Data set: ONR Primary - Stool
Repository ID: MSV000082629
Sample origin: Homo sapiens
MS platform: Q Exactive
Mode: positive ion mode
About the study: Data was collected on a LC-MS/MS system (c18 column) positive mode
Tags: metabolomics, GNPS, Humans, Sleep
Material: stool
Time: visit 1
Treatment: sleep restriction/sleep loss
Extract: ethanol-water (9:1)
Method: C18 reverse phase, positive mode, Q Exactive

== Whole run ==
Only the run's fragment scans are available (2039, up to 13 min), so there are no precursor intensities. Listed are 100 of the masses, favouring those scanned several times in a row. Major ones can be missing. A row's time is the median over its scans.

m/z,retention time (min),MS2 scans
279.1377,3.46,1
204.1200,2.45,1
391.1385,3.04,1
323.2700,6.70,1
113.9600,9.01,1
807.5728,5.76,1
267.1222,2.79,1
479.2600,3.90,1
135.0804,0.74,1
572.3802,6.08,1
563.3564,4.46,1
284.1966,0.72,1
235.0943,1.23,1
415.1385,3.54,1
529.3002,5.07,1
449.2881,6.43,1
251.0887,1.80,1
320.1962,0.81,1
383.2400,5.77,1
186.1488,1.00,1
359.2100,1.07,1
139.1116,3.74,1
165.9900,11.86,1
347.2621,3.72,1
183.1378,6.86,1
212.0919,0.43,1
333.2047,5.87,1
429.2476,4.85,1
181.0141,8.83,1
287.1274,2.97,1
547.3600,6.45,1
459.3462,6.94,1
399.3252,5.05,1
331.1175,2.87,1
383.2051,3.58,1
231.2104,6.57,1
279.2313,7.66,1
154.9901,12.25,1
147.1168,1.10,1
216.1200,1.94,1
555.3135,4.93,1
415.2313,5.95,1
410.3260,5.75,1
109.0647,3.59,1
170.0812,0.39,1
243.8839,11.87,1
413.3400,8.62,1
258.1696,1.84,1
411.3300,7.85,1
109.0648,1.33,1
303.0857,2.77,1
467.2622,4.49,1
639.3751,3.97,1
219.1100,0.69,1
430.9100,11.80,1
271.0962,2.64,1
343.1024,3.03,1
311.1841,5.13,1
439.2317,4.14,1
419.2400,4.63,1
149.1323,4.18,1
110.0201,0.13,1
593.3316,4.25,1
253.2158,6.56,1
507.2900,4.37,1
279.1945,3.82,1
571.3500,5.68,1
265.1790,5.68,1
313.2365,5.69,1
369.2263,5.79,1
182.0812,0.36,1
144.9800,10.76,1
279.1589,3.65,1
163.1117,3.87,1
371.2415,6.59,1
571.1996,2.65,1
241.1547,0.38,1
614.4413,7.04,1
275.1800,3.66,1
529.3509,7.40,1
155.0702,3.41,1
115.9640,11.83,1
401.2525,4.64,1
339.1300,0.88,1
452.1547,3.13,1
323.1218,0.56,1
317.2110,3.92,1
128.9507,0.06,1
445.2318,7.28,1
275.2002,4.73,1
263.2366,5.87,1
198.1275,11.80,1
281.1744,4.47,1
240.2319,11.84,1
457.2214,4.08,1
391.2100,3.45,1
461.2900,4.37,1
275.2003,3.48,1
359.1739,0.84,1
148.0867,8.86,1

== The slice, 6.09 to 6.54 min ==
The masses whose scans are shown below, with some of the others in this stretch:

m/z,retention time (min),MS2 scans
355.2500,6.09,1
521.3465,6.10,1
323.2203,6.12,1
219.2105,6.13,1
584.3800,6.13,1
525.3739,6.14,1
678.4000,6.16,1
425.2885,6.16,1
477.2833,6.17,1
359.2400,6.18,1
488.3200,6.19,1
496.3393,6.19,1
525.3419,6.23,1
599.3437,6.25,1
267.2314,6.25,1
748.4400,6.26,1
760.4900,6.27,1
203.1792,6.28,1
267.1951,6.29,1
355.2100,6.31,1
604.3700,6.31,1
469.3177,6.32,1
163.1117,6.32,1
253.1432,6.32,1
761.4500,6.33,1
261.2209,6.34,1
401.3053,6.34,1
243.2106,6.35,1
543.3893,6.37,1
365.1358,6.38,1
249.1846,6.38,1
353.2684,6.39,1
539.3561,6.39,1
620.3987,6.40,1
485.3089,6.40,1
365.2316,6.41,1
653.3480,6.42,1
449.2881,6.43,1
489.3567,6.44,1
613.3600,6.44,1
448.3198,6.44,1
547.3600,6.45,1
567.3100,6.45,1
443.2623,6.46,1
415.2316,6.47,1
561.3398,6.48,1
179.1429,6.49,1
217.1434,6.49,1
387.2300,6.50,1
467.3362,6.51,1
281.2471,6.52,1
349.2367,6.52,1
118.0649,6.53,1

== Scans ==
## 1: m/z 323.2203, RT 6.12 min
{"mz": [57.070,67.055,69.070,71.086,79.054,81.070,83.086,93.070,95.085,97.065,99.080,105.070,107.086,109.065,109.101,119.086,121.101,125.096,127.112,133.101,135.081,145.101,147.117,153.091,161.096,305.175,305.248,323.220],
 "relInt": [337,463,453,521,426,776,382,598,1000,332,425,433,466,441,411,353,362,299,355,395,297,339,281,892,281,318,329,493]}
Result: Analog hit: FA 18:3;O2 | [M+H-H2O]+ | delta +30.0106 | +CH2O. (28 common, 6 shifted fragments) That gives C19H31O4+. Treat the relationship as a lead only.
Peak assignments:
- m/z 323.220 precursor
- m/z 161.096 C11H13O+
- m/z 153.091 C9H13O2+
- m/z 147.117 C11H15+
- m/z 145.101 C11H13+
- m/z 127.112 C8H15O+
- m/z 119.086 C9H11+
- m/z 109.101 C8H13+
- m/z 109.065 C7H9O+
- m/z 107.086 C8H11+
- m/z 105.070 C8H9+
- m/z 99.080 C6H11O+
- m/z 97.065 C6H9O+
- m/z 95.085 C7H11+
- m/z 93.070 C7H9+
- m/z 83.086 C6H11+
- m/z 81.070 C6H9+
- m/z 79.054 C6H7+
- m/z 69.070 C5H9+
- m/z 67.055 C5H7+

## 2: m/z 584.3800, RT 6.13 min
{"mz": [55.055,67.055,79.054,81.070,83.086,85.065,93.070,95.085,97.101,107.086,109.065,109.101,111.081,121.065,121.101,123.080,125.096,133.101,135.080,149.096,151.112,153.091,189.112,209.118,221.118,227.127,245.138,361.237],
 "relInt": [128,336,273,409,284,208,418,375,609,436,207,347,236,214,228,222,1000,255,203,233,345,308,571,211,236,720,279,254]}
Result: Ion formula probably C31H54NO9+.
Peak assignments:
- m/z 361.237 C22H33O4+
- m/z 245.138 C12H21O5+
- m/z 227.127 C12H19O4+
- m/z 221.118 C13H17O3+
- m/z 209.118 C12H17O3+
- m/z 189.112 C9H17O4+
- m/z 153.091 C9H13O2+
- m/z 151.112 C10H15O+
- m/z 121.065 C8H9O+
- m/z 111.081 C7H11O+
- m/z 109.101 C8H13+
- m/z 109.065 C7H9O+
- m/z 107.086 C8H11+
- m/z 97.101 C7H13+
- m/z 95.085 C7H11+
- m/z 93.070 C7H9+
- m/z 85.065 C5H9O+
- m/z 83.086 C6H11+
- m/z 81.070 C6H9+
- m/z 79.054 C6H7+
- m/z 67.055 C5H7+
- m/z 55.055 C4H7+

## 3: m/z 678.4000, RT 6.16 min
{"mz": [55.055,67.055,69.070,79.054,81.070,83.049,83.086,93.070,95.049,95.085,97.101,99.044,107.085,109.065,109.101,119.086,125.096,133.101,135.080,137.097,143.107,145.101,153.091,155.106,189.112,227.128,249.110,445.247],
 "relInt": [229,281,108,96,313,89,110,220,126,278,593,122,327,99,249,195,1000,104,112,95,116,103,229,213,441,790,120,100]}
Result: Small ions: 145.101 C11H13+, 143.107 C8H15O2+, 119.086 C9H11+, 109.101 C8H13+, 109.065 C7H9O+, 107.085 C8H11+, 99.044 C5H7O2+, 97.101 C7H13+, 95.085 C7H11+, 93.070 C7H9+, 83.086 C6H11+, 83.049 C5H7O+, 81.070 C6H9+, 79.054 C6H7+, 69.070 C5H9+, 67.055 C5H7+, 55.055 C4H7+. Candidate ion formulas, none certain: C40H56NO8+, score 0.37. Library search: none.

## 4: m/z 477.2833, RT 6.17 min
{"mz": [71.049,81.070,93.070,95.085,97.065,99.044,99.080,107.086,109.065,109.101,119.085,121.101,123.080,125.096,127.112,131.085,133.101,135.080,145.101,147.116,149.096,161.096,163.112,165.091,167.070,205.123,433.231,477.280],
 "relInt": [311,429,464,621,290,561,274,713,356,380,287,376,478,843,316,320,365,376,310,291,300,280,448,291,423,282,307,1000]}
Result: Candidate ion formulas, none certain: C27H41O7+, score 0.73. Top candidate: [M+H]+ of C27H40O7. If C27H41O7+: assigned product ions: 205.123 C13H17O2+, 167.070 C9H11O3+, 165.091 C10H13O2+, 163.112 C11H15O+, 161.096 C11H13O+, 147.116 C11H15+, 145.101 C11H13+, 131.085 C10H11+, 127.112 C8H15O+, 119.085 C9H11+, 109.101 C8H13+, 109.065 C7H9O+, 107.086 C8H11+, 99.080 C6H11O+, 99.044 C5H7O2+, 97.065 C6H9O+, 95.085 C7H11+, 93.070 C7H9+, 81.070 C6H9+, 71.049 C4H7O+. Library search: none. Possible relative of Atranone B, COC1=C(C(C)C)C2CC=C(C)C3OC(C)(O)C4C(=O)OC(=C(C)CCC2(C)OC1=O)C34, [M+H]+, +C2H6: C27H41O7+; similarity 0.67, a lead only.

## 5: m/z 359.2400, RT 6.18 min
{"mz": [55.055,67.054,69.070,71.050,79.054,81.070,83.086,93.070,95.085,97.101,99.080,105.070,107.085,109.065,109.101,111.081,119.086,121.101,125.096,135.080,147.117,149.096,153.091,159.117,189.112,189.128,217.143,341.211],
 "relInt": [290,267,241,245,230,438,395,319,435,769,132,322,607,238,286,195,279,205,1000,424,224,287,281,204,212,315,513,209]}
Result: Small ions: 159.117 C12H15+, 153.091 C9H13O2+, 147.117 C11H15+, 119.086 C9H11+, 111.081 C7H11O+, 109.101 C8H13+, 109.065 C7H9O+, 107.085 C8H11+, 105.070 C8H9+, 99.080 C6H11O+, 97.101 C7H13+, 95.085 C7H11+, 93.070 C7H9+, 83.086 C6H11+, 81.070 C6H9+, 79.054 C6H7+, 71.050 C4H7O+, 69.070 C5H9+, 67.054 C5H7+, 55.055 C4H7+. Candidate ion formulas, none certain: C17H36NaO6+, score 0.10. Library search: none.

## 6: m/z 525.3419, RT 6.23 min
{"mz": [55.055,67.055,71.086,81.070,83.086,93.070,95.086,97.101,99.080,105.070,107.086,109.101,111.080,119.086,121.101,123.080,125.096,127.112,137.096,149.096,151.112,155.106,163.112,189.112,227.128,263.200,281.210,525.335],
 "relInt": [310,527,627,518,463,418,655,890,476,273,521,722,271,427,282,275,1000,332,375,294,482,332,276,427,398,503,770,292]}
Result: Candidate ion formulas, none certain: C29H49O8+, score 0.81. If C29H49O8+: assigned product ions: 281.210 C17H29O3+, 263.200 C17H27O2+, 227.128 C12H19O4+, 189.112 C9H17O4+, 163.112 C11H15O+, 155.106 C9H15O2+, 151.112 C10H15O+, 137.096 C9H13O+, 127.112 C8H15O+, 119.086 C9H11+, 111.080 C7H11O+, 109.101 C8H13+, 107.086 C8H11+, 105.070 C8H9+, 99.080 C6H11O+, 97.101 C7H13+, 95.086 C7H11+, 93.070 C7H9+, 83.086 C6H11+, 81.070 C6H9+, 71.086 C5H11+, 67.055 C5H7+, 55.055 C4H7+. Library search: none. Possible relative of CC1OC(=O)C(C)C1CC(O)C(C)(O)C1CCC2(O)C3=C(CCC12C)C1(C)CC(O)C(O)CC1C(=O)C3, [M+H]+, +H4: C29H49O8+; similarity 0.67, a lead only.

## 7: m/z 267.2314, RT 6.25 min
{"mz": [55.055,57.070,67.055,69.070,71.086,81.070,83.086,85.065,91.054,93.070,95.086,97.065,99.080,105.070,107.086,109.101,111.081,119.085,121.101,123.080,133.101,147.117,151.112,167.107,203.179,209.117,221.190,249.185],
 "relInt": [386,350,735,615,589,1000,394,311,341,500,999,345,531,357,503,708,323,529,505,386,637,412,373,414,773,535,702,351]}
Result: Ion formula C17H31O2+; adduct and structure open.
Peak assignments:
- m/z 221.190 C15H25O+
- m/z 203.179 C15H23+
- m/z 167.107 C10H15O2+
- m/z 151.112 C10H15O+
- m/z 119.085 C9H11+
- m/z 111.081 C7H11O+
- m/z 109.101 C8H13+
- m/z 107.086 C8H11+
- m/z 105.070 C8H9+
- m/z 99.080 C6H11O+
- m/z 97.065 C6H9O+
- m/z 95.086 C7H11+
- m/z 93.070 C7H9+
- m/z 91.054 C7H7+
- m/z 85.065 C5H9O+
- m/z 83.086 C6H11+
- m/z 81.070 C6H9+
- m/z 71.086 C5H11+
- m/z 69.070 C5H9+
- m/z 67.055 C5H7+
- m/z 57.070 C4H9+
- m/z 55.055 C4H7+

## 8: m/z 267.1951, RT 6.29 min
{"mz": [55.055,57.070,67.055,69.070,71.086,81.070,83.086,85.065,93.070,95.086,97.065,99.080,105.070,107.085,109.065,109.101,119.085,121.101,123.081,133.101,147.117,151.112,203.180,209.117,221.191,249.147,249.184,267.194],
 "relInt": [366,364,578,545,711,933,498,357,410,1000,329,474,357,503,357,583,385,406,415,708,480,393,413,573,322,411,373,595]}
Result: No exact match. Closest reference: FA 18:3;O ([M+H]+ 295.2268), shifted by -28.0313 (-C2H4). 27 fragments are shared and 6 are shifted. That gives C16H26O3 ([M+H]+). Suggests C2H4 fewer (chain two carbons shorter). Treat the relationship as a lead only.
Peak assignments:
- m/z 267.194 precursor
- m/z 249.184 C16H25O2+
- m/z 151.112 C10H15O+
- m/z 147.117 C11H15+
- m/z 119.085 C9H11+
- m/z 109.101 C8H13+
- m/z 109.065 C7H9O+
- m/z 107.085 C8H11+
- m/z 105.070 C8H9+
- m/z 99.080 C6H11O+
- m/z 97.065 C6H9O+
- m/z 95.086 C7H11+
- m/z 93.070 C7H9+
- m/z 85.065 C5H9O+
- m/z 83.086 C6H11+
- m/z 81.070 C6H9+
- m/z 71.086 C5H11+
- m/z 69.070 C5H9+
- m/z 67.055 C5H7+
- m/z 57.070 C4H9+
- m/z 55.055 C4H7+

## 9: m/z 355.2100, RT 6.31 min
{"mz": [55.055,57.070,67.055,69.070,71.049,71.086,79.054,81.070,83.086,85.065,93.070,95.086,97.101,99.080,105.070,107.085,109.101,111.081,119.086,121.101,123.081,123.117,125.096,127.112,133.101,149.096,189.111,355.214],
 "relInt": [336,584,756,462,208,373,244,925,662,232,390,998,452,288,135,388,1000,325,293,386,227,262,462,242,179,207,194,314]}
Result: Candidate ion formulas, none certain: C19H31O6+, score 0.51. If C19H31O6+: peaks explained: 189.111 C9H17O4+, 127.112 C8H15O+, 123.117 C9H15+, 119.086 C9H11+, 111.081 C7H11O+, 109.101 C8H13+, 107.085 C8H11+, 105.070 C8H9+, 99.080 C6H11O+, 97.101 C7H13+, 95.086 C7H11+, 93.070 C7H9+, 85.065 C5H9O+, 83.086 C6H11+, 81.070 C6H9+, 79.054 C6H7+, 71.086 C5H11+, 71.049 C4H7O+, 69.070 C5H9+, 67.055 C5H7+, 57.070 C4H9+, 55.055 C4H7+. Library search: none.

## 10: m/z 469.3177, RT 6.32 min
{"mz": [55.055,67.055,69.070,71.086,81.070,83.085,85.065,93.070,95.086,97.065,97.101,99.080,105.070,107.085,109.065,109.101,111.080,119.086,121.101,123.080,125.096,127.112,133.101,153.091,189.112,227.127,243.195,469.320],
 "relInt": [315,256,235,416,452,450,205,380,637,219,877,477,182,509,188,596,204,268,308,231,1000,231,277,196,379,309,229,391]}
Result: Level 4: C26H44O7 | [M+H]+.
Peak assignments:
- m/z 469.320 precursor
- m/z 243.195 C14H27O3+
- m/z 227.127 C12H19O4+
- m/z 189.112 C9H17O4+
- m/z 153.091 C9H13O2+
- m/z 127.112 C8H15O+
- m/z 119.086 C9H11+
- m/z 111.080 C7H11O+
- m/z 109.101 C8H13+
- m/z 109.065 C7H9O+
- m/z 107.085 C8H11+
- m/z 105.070 C8H9+
- m/z 99.080 C6H11O+
- m/z 97.101 C7H13+
- m/z 97.065 C6H9O+
- m/z 95.086 C7H11+
- m/z 93.070 C7H9+
- m/z 85.065 C5H9O+
- m/z 83.085 C6H11+
- m/z 81.070 C6H9+
- m/z 71.086 C5H11+
- m/z 69.070 C5H9+
- m/z 67.055 C5H7+
- m/z 55.055 C4H7+

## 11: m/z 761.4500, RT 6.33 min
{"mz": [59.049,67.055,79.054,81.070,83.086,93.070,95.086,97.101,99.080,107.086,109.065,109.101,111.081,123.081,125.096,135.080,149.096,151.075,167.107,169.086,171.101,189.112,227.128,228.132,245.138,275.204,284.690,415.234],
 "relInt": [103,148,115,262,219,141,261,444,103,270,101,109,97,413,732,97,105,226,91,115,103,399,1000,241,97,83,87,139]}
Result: Small ions: 167.107 C10H15O2+, 111.081 C7H11O+, 109.101 C8H13+, 109.065 C7H9O+, 107.086 C8H11+, 99.080 C6H11O+, 97.101 C7H13+, 95.086 C7H11+, 93.070 C7H9+, 83.086 C6H11+, 81.070 C6H9+, 79.054 C6H7+, 67.055 C5H7+, 59.049 C3H7O+. No formula scored well. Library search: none.

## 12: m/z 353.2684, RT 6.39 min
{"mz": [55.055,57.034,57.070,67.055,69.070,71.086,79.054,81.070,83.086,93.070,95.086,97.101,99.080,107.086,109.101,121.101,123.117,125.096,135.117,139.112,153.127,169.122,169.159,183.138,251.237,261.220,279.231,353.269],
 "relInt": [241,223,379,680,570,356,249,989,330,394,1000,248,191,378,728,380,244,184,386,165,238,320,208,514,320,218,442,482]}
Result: Ion formula C21H37O4+; adduct and structure open.
Peak assignments:
- m/z 353.269 precursor
- m/z 279.231 C18H31O2+
- m/z 261.220 C18H29O+
- m/z 251.237 C17H31O+
- m/z 183.138 C11H19O2+
- m/z 169.159 C11H21O+
- m/z 169.122 C10H17O2+
- m/z 153.127 C10H17O+
- m/z 139.112 C9H15O+
- m/z 135.117 C10H15+
- m/z 123.117 C9H15+
- m/z 109.101 C8H13+
- m/z 107.086 C8H11+
- m/z 99.080 C6H11O+
- m/z 97.101 C7H13+
- m/z 95.086 C7H11+
- m/z 93.070 C7H9+
- m/z 83.086 C6H11+
- m/z 81.070 C6H9+
- m/z 79.054 C6H7+
- m/z 71.086 C5H11+
- m/z 69.070 C5H9+
- m/z 67.055 C5H7+
- m/z 57.070 C4H9+
- m/z 57.034 C3H5O+
- m/z 55.055 C4H7+

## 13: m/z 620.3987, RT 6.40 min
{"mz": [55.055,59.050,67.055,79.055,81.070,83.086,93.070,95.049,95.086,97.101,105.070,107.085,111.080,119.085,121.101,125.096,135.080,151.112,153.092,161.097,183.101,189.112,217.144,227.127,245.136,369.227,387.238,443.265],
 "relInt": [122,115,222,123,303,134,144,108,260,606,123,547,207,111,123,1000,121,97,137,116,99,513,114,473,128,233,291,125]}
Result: Likely formula C31H54O11 ([M+NH4]+, ion C31H58NO11+).
Peak assignments:
- m/z 443.265 C23H39O8+
- m/z 387.238 C20H35O7+
- m/z 369.227 C20H33O6+
- m/z 227.127 C12H19O4+
- m/z 217.144 C11H21O4+
- m/z 189.112 C9H17O4+
- m/z 183.101 C10H15O3+
- m/z 161.097 C11H13O+
- m/z 153.092 C9H13O2+
- m/z 151.112 C10H15O+
- m/z 119.085 C9H11+
- m/z 111.080 C7H11O+
- m/z 107.085 C8H11+
- m/z 105.070 C8H9+
- m/z 97.101 C7H13+
- m/z 95.086 C7H11+
- m/z 95.049 C6H7O+
- m/z 93.070 C7H9+
- m/z 83.086 C6H11+
- m/z 81.070 C6H9+
- m/z 79.055 C6H7+
- m/z 67.055 C5H7+
- m/z 59.050 C3H7O+
- m/z 55.055 C4H7+

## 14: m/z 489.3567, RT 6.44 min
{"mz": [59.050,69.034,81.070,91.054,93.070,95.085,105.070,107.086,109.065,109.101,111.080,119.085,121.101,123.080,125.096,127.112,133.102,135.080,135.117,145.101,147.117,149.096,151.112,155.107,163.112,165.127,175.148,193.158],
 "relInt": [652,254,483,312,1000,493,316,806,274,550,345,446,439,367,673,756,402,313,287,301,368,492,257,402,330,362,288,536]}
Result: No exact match. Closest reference: Cucurbitacin IIb, CC(C)(O)CCC(=O)C(C)(O)C1C(O)CC2(C)C3CC=C4C(CC(O)C(O)C4(C)C)C3(C)C(=O)CC12C ([M+H-2H2O]+ 485.3262), shifted by +4.0313 (+H4). 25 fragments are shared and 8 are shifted. Ion formula C30H49O5+. The link is tentative.
Peak assignments:
- m/z 175.148 C13H19+
- m/z 165.127 C11H17O+
- m/z 163.112 C11H15O+
- m/z 155.107 C9H15O2+
- m/z 147.117 C11H15+
- m/z 145.101 C11H13+
- m/z 135.117 C10H15+
- m/z 127.112 C8H15O+
- m/z 119.085 C9H11+
- m/z 111.080 C7H11O+
- m/z 109.101 C8H13+
- m/z 109.065 C7H9O+
- m/z 107.086 C8H11+
- m/z 105.070 C8H9+
- m/z 95.085 C7H11+
- m/z 93.070 C7H9+
- m/z 91.054 C7H7+
- m/z 81.070 C6H9+
- m/z 69.034 C4H5O+

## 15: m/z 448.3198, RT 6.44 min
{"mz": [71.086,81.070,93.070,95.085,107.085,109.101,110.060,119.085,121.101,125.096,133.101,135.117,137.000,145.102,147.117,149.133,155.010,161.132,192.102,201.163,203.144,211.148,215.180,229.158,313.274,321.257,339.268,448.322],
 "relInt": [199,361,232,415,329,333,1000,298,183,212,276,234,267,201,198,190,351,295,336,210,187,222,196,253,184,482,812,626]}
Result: Likely formula C30H45NO4 ([M+H-2H2O]+, ion C30H42NO2+). Likely class: Steroids and steroid derivatives.
Peak assignments:
- m/z 448.322 precursor
- m/z 339.268 C24H35O+
- m/z 321.257 C24H33+
- m/z 229.158 C16H21O+
- m/z 215.180 C16H23+
- m/z 211.148 C16H19+
- m/z 203.144 C14H19O+
- m/z 201.163 C15H21+
- m/z 192.102 C11H14NO2+
- m/z 161.132 C12H17+
- m/z 149.133 C11H17+
- m/z 147.117 C11H15+
- m/z 145.102 C11H13+
- m/z 135.117 C10H15+
- m/z 119.085 C9H11+
- m/z 110.060 C6H8NO+
- m/z 109.101 C8H13+
- m/z 107.085 C8H11+
- m/z 95.085 C7H11+
- m/z 93.070 C7H9+
- m/z 81.070 C6H9+
- m/z 71.086 C5H11+

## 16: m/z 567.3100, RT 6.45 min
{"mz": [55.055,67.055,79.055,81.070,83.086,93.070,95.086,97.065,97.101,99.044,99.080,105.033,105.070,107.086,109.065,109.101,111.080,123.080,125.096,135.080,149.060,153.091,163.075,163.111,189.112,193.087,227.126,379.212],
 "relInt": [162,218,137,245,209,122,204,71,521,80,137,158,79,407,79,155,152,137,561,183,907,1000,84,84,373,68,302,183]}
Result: Candidate ion formulas, none certain: C37H43O5+, score 0.62. Top candidate: [M+H]+ of C37H42O5. If C37H43O5+: assigned ions: 193.087 C11H13O3+, 189.112 C9H17O4+, 163.111 C11H15O+, 163.075 C10H11O2+, 153.091 C9H13O2+, 149.060 C9H9O2+, 111.080 C7H11O+, 109.101 C8H13+, 109.065 C7H9O+, 107.086 C8H11+, 105.070 C8H9+, 105.033 C7H5O+, 99.080 C6H11O+, 99.044 C5H7O2+, 97.101 C7H13+, 97.065 C6H9O+, 95.086 C7H11+, 93.070 C7H9+, 83.086 C6H11+, 81.070 C6H9+, 79.055 C6H7+, 67.055 C5H7+, 55.055 C4H7+. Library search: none.

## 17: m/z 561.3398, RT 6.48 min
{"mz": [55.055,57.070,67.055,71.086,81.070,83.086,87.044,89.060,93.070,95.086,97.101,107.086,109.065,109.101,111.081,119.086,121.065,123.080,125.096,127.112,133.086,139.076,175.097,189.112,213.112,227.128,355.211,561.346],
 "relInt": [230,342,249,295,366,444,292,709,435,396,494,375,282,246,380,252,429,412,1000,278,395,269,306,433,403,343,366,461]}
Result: Small ions: 139.076 C8H11O2+, 127.112 C8H15O+, 121.065 C8H9O+, 119.086 C9H11+, 111.081 C7H11O+, 109.101 C8H13+, 109.065 C7H9O+, 107.086 C8H11+, 97.101 C7H13+, 95.086 C7H11+, 93.070 C7H9+, 89.060 C4H9O2+, 87.044 C4H7O2+, 83.086 C6H11+, 81.070 C6H9+, 71.086 C5H11+, 67.055 C5H7+, 57.070 C4H9+, 55.055 C4H7+. Candidate ion formulas, none certain: C32H49O8+, score 0.29. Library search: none.

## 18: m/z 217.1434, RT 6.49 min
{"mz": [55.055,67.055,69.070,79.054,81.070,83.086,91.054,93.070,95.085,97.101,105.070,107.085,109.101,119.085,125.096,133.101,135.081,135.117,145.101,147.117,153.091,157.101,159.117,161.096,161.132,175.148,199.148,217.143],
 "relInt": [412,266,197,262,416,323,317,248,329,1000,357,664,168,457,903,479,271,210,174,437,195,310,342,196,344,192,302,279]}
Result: Likely formula C11H20O4 ([M+H]+, ion C11H21O4+).
Peak assignments:
- m/z 217.143 precursor
- m/z 153.091 C9H13O2+
- m/z 145.101 C11H13+
- m/z 135.117 C10H15+
- m/z 119.085 C9H11+
- m/z 109.101 C8H13+
- m/z 107.085 C8H11+
- m/z 105.070 C8H9+
- m/z 97.101 C7H13+
- m/z 95.085 C7H11+
- m/z 93.070 C7H9+
- m/z 91.054 C7H7+
- m/z 83.086 C6H11+
- m/z 81.070 C6H9+
- m/z 79.054 C6H7+
- m/z 69.070 C5H9+
- m/z 67.055 C5H7+
- m/z 55.055 C4H7+

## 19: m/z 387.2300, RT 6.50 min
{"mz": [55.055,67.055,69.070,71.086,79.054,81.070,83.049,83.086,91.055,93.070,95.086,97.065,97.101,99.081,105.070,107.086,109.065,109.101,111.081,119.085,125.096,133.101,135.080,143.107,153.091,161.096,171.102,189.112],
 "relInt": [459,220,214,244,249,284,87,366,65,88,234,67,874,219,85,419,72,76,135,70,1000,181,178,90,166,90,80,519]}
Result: Small ions: 171.102 C9H15O3+, 143.107 C8H15O2+, 119.085 C9H11+, 111.081 C7H11O+, 109.101 C8H13+, 109.065 C7H9O+, 107.086 C8H11+, 105.070 C8H9+, 99.081 C6H11O+, 97.101 C7H13+, 97.065 C6H9O+, 95.086 C7H11+, 93.070 C7H9+, 91.055 C7H7+, 83.086 C6H11+, 83.049 C5H7O+, 81.070 C6H9+, 79.054 C6H7+, 71.086 C5H11+, 69.070 C5H9+, 67.055 C5H7+, 55.055 C4H7+. No formula scored well. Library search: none.

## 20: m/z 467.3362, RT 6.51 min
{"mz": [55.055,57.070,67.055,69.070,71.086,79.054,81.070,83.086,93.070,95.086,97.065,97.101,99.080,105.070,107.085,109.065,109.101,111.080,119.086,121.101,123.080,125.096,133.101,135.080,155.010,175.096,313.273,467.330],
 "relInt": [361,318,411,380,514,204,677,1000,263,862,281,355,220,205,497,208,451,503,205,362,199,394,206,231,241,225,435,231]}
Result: Ion formula C27H47O6+; adduct and structure open. Likely class: Fatty Acyls. This scan alone may not settle the call.
Peak assignments:
- m/z 313.273 C19H37O3+
- m/z 175.096 C8H15O4+
- m/z 119.086 C9H11+
- m/z 111.080 C7H11O+
- m/z 109.101 C8H13+
- m/z 109.065 C7H9O+
- m/z 107.085 C8H11+
- m/z 105.070 C8H9+
- m/z 99.080 C6H11O+
- m/z 97.101 C7H13+
- m/z 97.065 C6H9O+
- m/z 95.086 C7H11+
- m/z 93.070 C7H9+
- m/z 83.086 C6H11+
- m/z 81.070 C6H9+
- m/z 79.054 C6H7+
- m/z 71.086 C5H11+
- m/z 69.070 C5H9+
- m/z 67.055 C5H7+
- m/z 57.070 C4H9+
- m/z 55.055 C4H7+

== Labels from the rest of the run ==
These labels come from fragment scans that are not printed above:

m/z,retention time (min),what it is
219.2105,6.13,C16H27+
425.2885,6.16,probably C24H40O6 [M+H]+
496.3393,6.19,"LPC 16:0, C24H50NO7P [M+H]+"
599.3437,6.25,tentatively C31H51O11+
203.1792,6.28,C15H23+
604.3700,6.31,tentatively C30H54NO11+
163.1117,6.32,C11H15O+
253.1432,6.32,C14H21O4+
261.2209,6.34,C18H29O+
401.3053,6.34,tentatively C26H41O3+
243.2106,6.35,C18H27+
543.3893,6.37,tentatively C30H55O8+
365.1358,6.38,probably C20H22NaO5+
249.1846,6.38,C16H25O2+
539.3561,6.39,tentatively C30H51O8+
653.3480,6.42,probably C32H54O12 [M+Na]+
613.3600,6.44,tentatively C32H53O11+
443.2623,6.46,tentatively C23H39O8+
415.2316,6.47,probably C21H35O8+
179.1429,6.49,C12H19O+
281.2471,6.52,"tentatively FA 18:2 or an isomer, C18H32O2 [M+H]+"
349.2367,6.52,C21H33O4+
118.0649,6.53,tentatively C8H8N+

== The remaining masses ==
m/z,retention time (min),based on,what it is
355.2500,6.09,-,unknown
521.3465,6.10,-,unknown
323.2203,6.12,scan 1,C19H31O4+
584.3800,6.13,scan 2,tentatively C31H54NO9+
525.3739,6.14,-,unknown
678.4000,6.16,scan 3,unknown
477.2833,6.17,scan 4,unknown
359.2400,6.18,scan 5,unknown
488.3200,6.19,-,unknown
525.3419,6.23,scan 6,unknown
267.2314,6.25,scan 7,C17H31O2+
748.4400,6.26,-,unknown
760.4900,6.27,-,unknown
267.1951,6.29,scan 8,probably C16H26O3 [M+H]+
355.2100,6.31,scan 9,unknown
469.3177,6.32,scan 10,probably C26H44O7 [M+H]+
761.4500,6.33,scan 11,unknown
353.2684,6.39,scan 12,C21H37O4+
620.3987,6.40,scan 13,probably C31H54O11 [M+NH4]+
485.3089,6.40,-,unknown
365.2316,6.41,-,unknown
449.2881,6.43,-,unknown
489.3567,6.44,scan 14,C30H49O5+
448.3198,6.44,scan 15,probably C30H45NO4 [M+H-2H2O]+
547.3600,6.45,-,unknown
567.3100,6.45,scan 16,unknown
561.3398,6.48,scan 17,unknown
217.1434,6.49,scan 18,probably C11H20O4 [M+H]+
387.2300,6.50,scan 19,unknown
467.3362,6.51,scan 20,probably C27H47O6+